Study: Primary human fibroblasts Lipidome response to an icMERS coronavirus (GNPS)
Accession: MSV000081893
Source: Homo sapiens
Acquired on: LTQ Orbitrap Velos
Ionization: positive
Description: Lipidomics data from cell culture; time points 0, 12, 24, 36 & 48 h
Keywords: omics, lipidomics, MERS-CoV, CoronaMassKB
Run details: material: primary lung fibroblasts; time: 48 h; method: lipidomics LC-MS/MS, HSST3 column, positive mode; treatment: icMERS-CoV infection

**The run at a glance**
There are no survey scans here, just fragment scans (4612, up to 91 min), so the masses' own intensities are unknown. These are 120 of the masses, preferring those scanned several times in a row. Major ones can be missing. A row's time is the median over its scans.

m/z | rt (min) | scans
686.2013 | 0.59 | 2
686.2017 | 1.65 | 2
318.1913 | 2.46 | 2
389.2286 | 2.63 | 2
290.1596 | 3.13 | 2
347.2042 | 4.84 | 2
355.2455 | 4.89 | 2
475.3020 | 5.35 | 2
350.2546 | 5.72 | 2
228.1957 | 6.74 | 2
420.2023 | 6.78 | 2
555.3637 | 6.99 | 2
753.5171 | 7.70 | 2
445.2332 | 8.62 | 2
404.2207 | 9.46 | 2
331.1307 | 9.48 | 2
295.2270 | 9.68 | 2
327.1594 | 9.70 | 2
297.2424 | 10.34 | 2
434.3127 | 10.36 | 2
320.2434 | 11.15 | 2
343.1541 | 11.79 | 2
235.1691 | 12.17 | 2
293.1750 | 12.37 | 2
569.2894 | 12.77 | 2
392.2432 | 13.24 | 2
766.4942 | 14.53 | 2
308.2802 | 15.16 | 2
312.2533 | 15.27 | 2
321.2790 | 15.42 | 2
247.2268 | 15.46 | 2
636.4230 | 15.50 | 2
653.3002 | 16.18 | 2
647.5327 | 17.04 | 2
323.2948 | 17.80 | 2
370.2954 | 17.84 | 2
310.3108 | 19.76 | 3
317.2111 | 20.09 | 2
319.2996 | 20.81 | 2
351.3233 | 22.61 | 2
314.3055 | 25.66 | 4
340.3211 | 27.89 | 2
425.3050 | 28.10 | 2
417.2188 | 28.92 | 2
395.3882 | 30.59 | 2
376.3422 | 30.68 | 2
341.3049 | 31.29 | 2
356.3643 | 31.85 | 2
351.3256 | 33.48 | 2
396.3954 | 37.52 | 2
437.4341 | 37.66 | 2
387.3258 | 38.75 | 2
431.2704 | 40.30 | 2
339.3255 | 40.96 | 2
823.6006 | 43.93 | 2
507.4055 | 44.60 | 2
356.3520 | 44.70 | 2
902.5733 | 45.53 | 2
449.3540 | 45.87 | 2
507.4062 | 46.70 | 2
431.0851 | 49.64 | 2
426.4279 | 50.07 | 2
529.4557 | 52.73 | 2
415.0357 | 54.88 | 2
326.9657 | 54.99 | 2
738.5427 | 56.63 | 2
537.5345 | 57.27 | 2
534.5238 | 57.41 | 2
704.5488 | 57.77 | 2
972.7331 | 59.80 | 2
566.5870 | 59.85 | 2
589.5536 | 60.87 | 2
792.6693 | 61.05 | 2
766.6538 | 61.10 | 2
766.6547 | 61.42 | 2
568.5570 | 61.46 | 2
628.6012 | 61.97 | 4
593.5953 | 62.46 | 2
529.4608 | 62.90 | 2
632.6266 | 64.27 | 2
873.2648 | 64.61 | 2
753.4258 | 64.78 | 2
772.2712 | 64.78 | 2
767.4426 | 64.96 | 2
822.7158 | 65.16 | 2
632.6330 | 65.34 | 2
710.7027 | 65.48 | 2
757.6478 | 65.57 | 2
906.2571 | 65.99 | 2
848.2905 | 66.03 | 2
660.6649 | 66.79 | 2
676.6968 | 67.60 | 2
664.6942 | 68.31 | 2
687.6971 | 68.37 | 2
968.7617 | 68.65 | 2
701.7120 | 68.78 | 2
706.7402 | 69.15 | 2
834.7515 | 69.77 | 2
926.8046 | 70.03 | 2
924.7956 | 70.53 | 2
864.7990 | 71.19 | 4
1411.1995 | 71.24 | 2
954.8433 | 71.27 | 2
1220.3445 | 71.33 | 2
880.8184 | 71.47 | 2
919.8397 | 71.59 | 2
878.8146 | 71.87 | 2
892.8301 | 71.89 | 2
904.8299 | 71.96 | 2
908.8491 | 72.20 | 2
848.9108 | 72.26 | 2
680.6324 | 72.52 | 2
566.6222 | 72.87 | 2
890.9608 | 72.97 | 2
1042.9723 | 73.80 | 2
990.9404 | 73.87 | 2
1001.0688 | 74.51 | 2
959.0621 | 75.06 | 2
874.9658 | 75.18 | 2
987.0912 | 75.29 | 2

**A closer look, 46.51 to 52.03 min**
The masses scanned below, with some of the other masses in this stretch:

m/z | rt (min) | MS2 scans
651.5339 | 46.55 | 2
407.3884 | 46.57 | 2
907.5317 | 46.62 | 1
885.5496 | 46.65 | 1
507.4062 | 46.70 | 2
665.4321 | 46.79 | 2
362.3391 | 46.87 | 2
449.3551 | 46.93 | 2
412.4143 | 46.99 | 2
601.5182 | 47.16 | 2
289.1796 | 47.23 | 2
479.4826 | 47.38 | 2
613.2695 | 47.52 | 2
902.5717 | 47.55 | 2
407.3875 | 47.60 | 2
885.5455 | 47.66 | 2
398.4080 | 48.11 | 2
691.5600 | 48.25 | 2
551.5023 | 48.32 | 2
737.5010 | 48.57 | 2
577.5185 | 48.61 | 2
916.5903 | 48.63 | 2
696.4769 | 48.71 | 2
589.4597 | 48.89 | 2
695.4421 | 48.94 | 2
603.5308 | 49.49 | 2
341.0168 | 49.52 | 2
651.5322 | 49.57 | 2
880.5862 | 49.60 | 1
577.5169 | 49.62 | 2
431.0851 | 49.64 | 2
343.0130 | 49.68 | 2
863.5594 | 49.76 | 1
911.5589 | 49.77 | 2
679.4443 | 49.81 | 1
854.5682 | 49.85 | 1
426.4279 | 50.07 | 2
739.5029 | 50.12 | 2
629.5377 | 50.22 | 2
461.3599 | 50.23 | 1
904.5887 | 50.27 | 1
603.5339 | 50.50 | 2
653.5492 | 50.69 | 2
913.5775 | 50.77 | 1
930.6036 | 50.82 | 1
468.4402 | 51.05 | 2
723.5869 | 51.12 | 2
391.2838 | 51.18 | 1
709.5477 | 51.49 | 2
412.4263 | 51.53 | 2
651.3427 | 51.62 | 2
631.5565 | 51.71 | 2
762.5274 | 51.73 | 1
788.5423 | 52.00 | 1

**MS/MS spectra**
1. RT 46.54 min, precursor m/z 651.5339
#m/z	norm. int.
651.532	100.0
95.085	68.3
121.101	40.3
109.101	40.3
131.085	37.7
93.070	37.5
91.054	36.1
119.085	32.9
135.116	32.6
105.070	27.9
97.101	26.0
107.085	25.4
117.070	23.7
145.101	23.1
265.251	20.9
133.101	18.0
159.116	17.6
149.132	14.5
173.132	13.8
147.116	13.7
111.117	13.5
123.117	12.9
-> Ion C43H71O4+, likely [M+H-H2O]+ of C43H72O5; structure open. Class: Glycerolipids.
Fragment ions: 91.054 C7H7+; 93.070 C7H9+; 95.085 C7H11+; 97.101 C7H13+; 105.070 C8H9+; 107.085 C8H11+; 109.101 C8H13+; 111.117 C8H15+; 117.070 C9H9+; 119.085 C9H11+; 121.101 C9H13+; 123.117 C9H15+; 131.085 C10H11+; 133.101 C10H13+; 135.116 C10H15+; 145.101 C11H13+; 147.116 C11H15+; 149.132 C11H17+; 159.116 C12H15+; 173.132 C13H17+; 265.251 C18H33O+; 651.532 precursor

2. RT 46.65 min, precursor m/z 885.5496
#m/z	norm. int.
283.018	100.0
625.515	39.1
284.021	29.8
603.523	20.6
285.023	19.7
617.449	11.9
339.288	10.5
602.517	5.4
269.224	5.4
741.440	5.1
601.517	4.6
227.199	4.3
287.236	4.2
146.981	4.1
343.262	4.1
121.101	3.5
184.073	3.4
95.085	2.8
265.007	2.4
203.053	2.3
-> Ion formula probably C47H82O13P+.

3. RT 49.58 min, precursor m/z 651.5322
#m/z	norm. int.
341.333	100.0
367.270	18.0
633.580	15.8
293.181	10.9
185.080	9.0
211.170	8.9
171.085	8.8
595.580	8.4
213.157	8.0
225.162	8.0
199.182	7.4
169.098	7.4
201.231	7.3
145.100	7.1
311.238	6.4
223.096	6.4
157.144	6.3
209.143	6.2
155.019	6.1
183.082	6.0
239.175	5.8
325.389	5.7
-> Composition C43H71O4+; not identified further. This scan alone may not settle the call. Some main peaks are unassigned, so the spectrum may be mixed.

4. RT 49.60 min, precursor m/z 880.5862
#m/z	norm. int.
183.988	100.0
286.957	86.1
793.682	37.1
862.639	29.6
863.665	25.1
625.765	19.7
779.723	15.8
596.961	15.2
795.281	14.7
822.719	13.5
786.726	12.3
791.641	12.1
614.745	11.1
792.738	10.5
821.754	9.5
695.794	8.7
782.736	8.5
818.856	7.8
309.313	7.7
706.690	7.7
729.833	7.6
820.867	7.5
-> Ion formula probably C45H87NO13P+. This ion alone may not settle the call.

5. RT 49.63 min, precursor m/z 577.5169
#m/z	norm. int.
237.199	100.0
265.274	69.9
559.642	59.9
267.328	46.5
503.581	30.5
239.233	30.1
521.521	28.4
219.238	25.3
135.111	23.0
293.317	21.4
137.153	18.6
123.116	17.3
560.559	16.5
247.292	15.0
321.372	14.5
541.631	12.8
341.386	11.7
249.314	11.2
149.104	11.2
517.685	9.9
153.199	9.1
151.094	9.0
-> Composition C37H69O4+; not identified further. This scan alone may not settle the call.

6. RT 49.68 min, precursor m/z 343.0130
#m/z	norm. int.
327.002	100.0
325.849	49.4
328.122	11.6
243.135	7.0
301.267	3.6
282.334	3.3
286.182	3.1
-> Reads as inorganic or metal-containing ion. This scan alone may not settle the call.

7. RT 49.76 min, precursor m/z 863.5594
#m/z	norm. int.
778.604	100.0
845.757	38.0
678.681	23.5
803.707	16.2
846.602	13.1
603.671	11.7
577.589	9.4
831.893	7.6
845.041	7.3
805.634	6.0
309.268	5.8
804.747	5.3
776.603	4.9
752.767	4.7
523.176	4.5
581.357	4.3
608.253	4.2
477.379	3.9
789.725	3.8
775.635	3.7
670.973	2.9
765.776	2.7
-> Ion formula probably C45H84O13P+. This ion alone may not settle the call. Some main peaks are unassigned, so the spectrum may be mixed.

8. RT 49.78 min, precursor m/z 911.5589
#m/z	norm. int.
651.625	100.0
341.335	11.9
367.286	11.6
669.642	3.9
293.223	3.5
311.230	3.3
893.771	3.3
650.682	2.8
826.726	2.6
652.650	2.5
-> Composition C49H84O13P+; not identified further. This scan alone may not settle the call. Some main peaks are unassigned, so the spectrum may be mixed.

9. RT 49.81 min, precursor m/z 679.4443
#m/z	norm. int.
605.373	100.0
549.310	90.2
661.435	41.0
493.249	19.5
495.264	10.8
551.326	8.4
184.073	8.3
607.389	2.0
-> Precursor loses H2O to 661.435. Tentative formulas, best first: C44H59N2O4+, score 0.22.

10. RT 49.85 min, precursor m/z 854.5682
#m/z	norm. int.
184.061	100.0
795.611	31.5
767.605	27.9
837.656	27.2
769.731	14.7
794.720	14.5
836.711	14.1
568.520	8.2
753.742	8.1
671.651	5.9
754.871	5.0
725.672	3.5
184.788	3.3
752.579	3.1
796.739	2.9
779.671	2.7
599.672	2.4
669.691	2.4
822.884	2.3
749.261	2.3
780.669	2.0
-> A weak lead: PC 42:10, C50H80NO8P, [M+H]+.

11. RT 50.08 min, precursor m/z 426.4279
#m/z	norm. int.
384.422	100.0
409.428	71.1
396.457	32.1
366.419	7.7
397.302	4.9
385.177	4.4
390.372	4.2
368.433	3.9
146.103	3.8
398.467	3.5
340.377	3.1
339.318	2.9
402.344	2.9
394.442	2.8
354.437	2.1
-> Composition C27H56NO2+; not identified further. This scan alone may not settle the call.
Fragment ions: 384.422 C25H54NO+

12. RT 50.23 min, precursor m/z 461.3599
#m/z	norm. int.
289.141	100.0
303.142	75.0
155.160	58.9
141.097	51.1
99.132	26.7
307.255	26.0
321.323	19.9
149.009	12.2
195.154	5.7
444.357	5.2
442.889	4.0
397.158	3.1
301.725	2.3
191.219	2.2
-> Ion formula probably C29H49O4+. This scan alone may not settle the call. Some main peaks are unassigned, so the spectrum may be mixed.

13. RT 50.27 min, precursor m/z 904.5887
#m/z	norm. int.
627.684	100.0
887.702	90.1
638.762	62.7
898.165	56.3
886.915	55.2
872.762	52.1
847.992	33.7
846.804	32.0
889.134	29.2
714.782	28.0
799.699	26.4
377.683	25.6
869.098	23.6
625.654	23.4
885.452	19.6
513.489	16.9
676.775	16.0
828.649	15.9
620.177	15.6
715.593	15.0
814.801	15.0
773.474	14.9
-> Ion formula probably C47H87NO13P+. Some main peaks are unassigned, so the spectrum may be mixed.

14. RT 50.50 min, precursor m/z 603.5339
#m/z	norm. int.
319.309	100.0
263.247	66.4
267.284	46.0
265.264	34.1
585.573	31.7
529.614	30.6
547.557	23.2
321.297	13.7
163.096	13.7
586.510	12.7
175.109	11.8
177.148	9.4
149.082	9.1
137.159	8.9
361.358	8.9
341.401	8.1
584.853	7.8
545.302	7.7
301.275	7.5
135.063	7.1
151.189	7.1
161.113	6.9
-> Composition C39H71O4+; not identified further. This scan alone may not settle the call.

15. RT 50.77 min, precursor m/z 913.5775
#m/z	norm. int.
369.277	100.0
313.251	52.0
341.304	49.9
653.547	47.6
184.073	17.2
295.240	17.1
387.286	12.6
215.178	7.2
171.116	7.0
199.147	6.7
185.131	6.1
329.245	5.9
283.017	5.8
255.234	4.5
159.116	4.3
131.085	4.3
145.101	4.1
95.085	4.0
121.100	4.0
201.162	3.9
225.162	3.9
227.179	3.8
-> Ion C49H86O13P+, likely [M+H]+ of C49H85O13P; structure open.
Fragment ions: 95.085 C7H11+; 121.100 C9H13+; 131.085 C10H11+; 145.101 C11H13+; 159.116 C12H15+; 171.116 C13H15+; 185.131 C14H17+; 199.147 C15H19+; 215.178 C16H23+; 313.251 C22H33O+; 329.245 C22H33O2+; 341.304 C21H41O3+; 387.286 C25H39O3+

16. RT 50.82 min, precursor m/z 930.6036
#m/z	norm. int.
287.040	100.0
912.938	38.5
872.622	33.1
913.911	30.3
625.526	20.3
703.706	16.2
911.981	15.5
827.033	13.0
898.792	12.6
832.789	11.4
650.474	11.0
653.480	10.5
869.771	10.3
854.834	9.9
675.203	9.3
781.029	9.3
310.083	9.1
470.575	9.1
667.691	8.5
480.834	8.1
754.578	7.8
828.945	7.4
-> Ion formula probably C49H89NO13P+.

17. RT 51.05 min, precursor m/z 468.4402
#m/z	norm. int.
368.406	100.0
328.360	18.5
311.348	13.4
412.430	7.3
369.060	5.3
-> Ion formula probably C29H58NO3+. This scan alone may not settle the call.

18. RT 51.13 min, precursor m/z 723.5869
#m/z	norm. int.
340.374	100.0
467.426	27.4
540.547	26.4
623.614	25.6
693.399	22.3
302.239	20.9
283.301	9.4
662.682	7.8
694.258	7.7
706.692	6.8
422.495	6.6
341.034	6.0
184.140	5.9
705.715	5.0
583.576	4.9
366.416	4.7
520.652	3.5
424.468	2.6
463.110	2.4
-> Ion formula probably C42H79N2O7+. This scan alone may not settle the call. Some main peaks are unassigned, so the spectrum may be mixed.

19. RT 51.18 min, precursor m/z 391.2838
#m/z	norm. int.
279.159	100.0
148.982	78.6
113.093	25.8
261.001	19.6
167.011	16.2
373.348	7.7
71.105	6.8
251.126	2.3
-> Ion formula probably C24H39O4+. This scan alone may not settle the call. Some main peaks are unassigned, so the spectrum may be mixed.

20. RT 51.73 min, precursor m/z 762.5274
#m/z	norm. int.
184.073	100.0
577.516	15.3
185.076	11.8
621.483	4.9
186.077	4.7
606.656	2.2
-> Ion C40H77NO10P+, likely [M+H]+ of C40H76NO10P; structure open.
Fragment ions: 184.073 C5H15NO4P+; 577.516 C37H69O4+; 621.483 C34H70O7P+

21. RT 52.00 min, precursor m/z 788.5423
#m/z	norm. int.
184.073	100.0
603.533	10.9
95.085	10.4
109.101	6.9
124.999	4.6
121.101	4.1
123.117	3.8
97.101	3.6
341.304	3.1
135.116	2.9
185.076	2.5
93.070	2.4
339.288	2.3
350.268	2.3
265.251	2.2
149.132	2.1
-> Ion C42H79NO10P+, likely [M+H]+ of C42H78NO10P; structure open.
Fragment ions: 95.085 C7H11+; 109.101 C8H13+; 121.101 C9H13+; 124.999 C2H6O4P+; 184.073 C5H15NO4P+; 603.533 C39H71O4+

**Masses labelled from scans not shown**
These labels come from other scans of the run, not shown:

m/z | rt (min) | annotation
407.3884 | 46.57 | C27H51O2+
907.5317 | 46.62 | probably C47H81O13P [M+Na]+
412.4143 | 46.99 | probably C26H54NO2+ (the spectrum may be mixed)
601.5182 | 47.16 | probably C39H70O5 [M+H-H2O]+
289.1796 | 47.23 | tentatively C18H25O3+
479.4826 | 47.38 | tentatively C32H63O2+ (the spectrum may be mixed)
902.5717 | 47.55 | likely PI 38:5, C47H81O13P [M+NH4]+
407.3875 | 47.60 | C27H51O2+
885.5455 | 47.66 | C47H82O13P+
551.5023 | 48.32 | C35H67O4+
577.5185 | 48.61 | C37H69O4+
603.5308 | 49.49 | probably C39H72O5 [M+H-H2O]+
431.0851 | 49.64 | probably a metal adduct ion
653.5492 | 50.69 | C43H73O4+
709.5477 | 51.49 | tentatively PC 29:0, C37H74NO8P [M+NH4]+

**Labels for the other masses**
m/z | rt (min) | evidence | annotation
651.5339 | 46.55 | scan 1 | probably C43H72O5 [M+H-H2O]+
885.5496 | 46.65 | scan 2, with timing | probably [M+H]+ of the molecule that gives 907.5317 (C47H81O13P)
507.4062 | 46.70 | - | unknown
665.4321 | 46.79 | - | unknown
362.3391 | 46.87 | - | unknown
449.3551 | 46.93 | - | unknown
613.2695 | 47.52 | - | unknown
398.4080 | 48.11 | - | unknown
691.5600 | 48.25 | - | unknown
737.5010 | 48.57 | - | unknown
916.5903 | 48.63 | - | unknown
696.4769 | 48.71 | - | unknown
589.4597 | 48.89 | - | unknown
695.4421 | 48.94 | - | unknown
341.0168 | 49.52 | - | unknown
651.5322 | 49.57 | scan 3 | probably C43H71O4+ (the spectrum may be mixed)
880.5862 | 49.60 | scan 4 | tentatively C45H87NO13P+
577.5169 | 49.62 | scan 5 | probably C37H69O4+
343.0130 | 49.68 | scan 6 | probably an inorganic or metal-containing ion
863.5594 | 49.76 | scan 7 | tentatively C45H84O13P+ (the spectrum may be mixed)
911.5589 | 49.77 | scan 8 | probably C49H84O13P+ (the spectrum may be mixed)
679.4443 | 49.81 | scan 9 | unknown
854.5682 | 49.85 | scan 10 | tentatively PC 42:10, C50H80NO8P [M+H]+
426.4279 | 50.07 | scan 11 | probably C27H56NO2+
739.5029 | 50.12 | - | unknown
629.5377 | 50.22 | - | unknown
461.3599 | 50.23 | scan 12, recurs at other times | tentatively C29H49O4+ (the spectrum may be mixed) (perhaps background, or a peak's tail)
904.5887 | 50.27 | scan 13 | tentatively C47H87NO13P+ (the spectrum may be mixed)
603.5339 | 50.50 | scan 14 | probably C39H71O4+
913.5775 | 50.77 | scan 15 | probably C49H85O13P [M+H]+
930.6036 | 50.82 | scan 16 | tentatively C49H89NO13P+
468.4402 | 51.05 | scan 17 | tentatively C29H58NO3+
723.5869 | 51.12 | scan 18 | tentatively C42H79N2O7+ (the spectrum may be mixed)
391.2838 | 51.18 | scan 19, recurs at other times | tentatively C24H39O4+ (the spectrum may be mixed) (perhaps background, or a peak's tail)
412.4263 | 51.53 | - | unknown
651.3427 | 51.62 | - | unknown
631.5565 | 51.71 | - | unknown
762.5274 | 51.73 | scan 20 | probably C40H76NO10P [M+H]+
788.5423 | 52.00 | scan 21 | probably C42H78NO10P [M+H]+

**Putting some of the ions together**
- At 46.62 min, 2 masses probably come from one molecule, C47H81O13P: 907.5317 [M+Na]+ and 885.5496 [M+H]+.